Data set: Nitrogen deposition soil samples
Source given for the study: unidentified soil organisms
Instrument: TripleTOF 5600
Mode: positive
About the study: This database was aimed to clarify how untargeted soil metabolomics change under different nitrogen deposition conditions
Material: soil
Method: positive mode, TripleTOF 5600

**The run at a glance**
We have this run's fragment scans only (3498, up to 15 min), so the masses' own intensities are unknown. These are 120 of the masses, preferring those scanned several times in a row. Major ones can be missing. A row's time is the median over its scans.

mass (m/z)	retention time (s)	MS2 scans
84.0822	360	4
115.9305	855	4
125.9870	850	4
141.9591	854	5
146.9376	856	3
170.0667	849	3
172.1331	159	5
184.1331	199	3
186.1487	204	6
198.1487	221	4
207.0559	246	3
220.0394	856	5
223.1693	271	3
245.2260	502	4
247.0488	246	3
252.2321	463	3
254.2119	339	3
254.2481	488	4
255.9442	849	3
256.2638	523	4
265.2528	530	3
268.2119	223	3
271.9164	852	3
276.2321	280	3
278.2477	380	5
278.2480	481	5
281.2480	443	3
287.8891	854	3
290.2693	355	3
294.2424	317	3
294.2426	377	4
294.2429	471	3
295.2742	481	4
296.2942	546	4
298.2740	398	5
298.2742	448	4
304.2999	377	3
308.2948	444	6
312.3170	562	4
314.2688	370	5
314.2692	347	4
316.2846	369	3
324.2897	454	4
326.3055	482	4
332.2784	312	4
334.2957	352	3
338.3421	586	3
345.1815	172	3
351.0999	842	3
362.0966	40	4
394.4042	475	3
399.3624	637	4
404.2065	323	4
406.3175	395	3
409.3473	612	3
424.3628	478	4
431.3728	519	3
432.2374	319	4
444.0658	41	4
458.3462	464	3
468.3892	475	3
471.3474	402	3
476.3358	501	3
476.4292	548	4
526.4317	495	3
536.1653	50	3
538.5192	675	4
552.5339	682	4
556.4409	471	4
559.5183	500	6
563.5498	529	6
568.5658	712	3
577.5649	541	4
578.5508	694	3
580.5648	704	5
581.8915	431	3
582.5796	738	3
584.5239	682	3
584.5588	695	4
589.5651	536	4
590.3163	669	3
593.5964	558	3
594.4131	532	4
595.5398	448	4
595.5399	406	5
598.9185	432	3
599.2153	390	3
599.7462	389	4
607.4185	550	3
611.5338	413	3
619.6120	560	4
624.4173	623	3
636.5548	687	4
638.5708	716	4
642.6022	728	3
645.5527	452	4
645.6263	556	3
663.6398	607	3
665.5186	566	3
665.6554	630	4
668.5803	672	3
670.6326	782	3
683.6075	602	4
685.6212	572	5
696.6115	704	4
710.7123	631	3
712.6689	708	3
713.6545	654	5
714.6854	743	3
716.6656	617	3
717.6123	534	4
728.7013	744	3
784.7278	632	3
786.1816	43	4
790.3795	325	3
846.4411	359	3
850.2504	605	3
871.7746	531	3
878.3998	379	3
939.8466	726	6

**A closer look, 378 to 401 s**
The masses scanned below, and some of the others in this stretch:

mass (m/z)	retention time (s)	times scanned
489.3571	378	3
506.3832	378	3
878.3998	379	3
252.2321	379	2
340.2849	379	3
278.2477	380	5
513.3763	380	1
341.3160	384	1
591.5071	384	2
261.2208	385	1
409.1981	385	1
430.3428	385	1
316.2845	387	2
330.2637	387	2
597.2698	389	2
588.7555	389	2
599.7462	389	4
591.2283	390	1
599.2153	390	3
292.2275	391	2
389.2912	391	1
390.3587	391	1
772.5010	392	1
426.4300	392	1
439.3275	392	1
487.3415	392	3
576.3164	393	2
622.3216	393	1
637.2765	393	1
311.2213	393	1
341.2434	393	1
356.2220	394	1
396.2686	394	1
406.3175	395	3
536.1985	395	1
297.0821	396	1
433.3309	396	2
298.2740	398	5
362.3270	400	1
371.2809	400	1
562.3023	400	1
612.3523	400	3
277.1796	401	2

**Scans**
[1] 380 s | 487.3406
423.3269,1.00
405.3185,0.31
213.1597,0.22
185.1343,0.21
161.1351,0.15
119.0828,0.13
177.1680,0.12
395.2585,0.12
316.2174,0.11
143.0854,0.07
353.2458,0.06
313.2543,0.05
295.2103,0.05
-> Tentative composition C30H47O5+.
Annotated peaks: 143.0854 C11H11+ | 313.2543 C22H33O+ | 353.2458 C24H33O2+ | 405.3185 C29H41O+ | 423.3269 C29H43O2+ loss of CH2O2 + H2O

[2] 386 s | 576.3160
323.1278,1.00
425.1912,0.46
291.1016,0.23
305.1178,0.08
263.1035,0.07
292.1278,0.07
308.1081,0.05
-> Tentative composition C31H46NO9+. Much of the strong signal is not assigned to this ion.

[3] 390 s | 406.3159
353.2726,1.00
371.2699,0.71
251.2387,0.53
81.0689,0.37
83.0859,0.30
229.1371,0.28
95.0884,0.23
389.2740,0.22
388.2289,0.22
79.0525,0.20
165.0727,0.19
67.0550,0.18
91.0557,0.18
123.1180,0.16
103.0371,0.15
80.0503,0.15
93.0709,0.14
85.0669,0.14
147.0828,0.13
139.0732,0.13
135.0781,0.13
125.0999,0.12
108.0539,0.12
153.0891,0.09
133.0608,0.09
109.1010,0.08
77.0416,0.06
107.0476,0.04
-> By mass alone: 123.1180 C9H15+, 109.1010 C8H13+, 93.0709 C7H9+, 83.0859 C6H11+, 80.0503 C5H6N+, 67.0550 C5H7+. No formula scored well. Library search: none.

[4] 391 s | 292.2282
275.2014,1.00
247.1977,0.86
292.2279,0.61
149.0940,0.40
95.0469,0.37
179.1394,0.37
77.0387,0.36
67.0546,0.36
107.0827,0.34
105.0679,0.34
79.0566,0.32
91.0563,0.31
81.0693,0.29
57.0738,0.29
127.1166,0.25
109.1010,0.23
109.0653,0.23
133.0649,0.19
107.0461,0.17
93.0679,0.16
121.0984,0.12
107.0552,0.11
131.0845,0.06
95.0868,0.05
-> The ion is C18H30NO2+. This scan alone may not settle the call. Much of the strong signal is not assigned to this ion.

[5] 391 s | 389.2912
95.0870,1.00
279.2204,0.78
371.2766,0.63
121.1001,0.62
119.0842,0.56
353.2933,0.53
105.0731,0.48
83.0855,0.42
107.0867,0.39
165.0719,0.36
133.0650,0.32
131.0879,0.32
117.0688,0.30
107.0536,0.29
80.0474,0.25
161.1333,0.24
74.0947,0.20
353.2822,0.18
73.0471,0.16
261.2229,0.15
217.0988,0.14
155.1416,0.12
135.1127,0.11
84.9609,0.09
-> By mass alone: 161.1333 C12H17+, 107.0867 C8H11+, 95.0870 C7H11+, 83.0855 C6H11+. No formula scored well. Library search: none.

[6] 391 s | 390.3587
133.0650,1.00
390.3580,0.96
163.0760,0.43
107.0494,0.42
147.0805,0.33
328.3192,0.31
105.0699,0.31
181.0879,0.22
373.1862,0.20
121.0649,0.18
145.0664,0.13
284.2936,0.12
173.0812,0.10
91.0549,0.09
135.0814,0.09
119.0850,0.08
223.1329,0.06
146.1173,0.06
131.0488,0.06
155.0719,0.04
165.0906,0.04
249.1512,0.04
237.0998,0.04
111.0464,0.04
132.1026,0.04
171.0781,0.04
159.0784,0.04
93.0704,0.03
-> Tentative composition C22H48NO4+.

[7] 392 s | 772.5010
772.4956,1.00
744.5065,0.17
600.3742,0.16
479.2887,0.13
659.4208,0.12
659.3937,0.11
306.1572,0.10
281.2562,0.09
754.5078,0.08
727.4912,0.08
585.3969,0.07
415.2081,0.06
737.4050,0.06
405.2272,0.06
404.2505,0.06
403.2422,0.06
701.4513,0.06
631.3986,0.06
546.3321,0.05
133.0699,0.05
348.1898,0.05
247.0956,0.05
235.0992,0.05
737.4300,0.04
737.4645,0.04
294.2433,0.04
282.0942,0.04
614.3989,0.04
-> Precursor loses CO to 744.5065, H2O + NH3 to 737.4645. No formula scored well. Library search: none.

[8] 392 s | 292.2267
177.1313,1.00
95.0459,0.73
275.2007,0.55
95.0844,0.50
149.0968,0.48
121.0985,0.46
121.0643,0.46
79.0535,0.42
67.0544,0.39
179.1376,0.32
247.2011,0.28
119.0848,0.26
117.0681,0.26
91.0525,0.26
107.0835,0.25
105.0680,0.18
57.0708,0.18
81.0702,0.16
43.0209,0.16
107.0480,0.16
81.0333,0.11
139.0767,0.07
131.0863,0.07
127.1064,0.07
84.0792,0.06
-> Precursor loses NH3 to 275.2007. By mass alone: 131.0863 C10H11+, 81.0702 C6H9+, 67.0544 C5H7+, 57.0708 C4H9+. No formula scored well. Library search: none.

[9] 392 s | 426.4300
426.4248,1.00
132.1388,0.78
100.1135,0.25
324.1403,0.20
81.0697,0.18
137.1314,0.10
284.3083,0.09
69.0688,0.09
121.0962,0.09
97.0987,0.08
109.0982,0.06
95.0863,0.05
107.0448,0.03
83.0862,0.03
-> Ranked ion formulas (unconfirmed): C27H56NO2+ 0.77. The first would be C27H55NO2 as [M+H]+. If C27H56NO2+: assigned ions: 137.1314 C10H17+, 132.1388 C7H18NO+, 100.1135 C6H14N+, 95.0863 C7H11+, 81.0697 C6H9+, 69.0688 C5H9+. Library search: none.

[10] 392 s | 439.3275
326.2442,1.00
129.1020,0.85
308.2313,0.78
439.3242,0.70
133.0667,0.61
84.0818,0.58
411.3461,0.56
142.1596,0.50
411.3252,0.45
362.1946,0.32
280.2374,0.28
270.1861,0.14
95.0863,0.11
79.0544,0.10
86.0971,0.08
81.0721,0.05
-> By mass alone: 142.1596 C9H20N+, 95.0863 C7H11+, 86.0971 C5H12N+, 84.0818 C5H10N+, 79.0544 C6H7+. Ranked ion formulas (unconfirmed): C23H43N4O4+ 0.12. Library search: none.

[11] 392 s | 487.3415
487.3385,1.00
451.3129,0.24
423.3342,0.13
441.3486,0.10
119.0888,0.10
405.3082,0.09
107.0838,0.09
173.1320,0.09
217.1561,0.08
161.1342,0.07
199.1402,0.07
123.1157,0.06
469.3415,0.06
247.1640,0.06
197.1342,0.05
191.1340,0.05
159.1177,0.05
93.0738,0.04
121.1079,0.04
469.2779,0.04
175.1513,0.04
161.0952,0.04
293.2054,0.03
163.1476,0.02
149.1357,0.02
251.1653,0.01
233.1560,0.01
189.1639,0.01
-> Tentative composition C30H47O5+.

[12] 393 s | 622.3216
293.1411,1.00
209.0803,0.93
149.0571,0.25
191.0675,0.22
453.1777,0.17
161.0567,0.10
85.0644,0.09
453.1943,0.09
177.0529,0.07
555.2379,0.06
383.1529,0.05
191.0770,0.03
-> The ion is C32H48NO11+.
Annotated peaks: 85.0644 C5H9O+ | 209.0803 C11H13O4+ | 383.1529 C15H27O11+ | 453.1777 C22H29O10+

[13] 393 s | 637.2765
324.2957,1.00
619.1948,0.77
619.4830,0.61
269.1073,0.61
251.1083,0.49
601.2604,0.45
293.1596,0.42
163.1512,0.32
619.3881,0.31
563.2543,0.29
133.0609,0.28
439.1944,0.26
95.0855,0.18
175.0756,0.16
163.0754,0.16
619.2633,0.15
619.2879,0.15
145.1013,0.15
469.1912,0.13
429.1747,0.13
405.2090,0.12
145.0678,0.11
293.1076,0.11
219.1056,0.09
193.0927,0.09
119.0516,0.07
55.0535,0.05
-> Tentative composition C39H41O8+. Another ion of the same compound would help confirm this.

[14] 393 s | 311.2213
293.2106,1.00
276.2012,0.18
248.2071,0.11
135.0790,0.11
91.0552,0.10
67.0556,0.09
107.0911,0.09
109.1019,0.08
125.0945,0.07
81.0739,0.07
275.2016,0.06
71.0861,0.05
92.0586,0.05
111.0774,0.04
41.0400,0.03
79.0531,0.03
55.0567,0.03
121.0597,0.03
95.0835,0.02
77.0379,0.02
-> A weak lead: FA 18:3;O2, C18H30O4, [M+H]+.
Annotated peaks: 67.0556 C5H7+ | 71.0861 C5H11+ | 91.0552 C7H7+ | 109.1019 C8H13+ | 135.0790 C9H11O+ | 275.2016 C18H27O2+ loss of 2 H2O | 293.2106 C18H29O3+ loss of H2O

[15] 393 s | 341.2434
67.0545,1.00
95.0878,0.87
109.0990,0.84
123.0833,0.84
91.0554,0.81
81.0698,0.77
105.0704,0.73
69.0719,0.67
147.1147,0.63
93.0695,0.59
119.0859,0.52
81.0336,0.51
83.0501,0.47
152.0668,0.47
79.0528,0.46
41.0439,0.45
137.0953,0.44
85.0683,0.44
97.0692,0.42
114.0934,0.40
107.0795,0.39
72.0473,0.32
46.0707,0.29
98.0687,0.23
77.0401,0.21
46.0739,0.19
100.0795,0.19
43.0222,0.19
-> By mass alone: 119.0859 C9H11+, 105.0704 C8H9+, 83.0501 C5H7O+, 81.0698 C6H9+, 67.0545 C5H7+. No formula scored well. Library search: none.

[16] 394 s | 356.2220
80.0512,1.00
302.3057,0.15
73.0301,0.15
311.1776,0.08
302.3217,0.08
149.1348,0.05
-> Tentative composition C22H30NO3+. Another ion of the same compound would help confirm this. Much of the strong signal is not assigned to this ion.

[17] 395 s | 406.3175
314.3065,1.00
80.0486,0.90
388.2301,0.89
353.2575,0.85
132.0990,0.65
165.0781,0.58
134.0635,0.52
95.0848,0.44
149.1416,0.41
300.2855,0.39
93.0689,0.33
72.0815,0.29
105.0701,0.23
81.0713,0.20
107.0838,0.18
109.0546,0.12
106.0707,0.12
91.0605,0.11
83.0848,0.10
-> By mass alone: 105.0701 C8H9+, 83.0848 C6H11+, 81.0713 C6H9+, 72.0815 C4H10N+. No formula scored well. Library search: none.

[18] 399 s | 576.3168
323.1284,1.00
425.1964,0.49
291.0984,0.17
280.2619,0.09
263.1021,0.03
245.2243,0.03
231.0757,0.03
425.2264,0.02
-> Tentative composition C31H46NO9+. Much of the strong signal is not assigned to this ion.

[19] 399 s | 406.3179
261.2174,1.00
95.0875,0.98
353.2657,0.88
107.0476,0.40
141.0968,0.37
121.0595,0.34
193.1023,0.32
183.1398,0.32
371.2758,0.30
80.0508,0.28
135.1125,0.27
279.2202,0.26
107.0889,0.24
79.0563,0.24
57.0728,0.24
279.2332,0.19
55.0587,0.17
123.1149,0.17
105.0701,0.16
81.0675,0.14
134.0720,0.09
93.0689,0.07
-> By mass alone: 105.0701 C8H9+, 80.0508 C5H6N+. No formula scored well. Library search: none.

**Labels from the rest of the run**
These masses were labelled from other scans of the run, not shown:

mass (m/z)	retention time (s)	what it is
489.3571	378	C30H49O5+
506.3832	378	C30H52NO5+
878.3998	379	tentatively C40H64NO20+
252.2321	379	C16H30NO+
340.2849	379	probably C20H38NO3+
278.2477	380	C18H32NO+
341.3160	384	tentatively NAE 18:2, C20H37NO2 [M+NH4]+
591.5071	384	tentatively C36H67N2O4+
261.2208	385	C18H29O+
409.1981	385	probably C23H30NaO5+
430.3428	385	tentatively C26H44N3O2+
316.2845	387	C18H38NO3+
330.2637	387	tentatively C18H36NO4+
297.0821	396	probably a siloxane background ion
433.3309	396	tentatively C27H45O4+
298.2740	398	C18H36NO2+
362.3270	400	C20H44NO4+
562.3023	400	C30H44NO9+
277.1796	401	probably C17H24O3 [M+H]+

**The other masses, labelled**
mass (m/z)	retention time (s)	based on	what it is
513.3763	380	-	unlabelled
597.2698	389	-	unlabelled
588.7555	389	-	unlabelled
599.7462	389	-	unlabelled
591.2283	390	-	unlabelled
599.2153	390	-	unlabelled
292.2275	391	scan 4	probably C18H30NO2+ (the spectrum may be mixed)
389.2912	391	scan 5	unlabelled
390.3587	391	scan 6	tentatively C22H48NO4+
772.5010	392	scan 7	unlabelled
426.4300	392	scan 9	unlabelled
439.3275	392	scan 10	unlabelled
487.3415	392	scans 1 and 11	tentatively C30H47O5+
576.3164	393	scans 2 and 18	tentatively C31H46NO9+ (the spectrum may be mixed)
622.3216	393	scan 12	C32H48NO11+
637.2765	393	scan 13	tentatively C39H41O8+
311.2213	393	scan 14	tentatively FA 18:3;O2, C18H30O4 [M+H]+
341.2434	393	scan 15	unlabelled
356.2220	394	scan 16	tentatively C22H30NO3+ (the spectrum may be mixed)
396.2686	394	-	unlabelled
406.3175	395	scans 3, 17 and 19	unlabelled
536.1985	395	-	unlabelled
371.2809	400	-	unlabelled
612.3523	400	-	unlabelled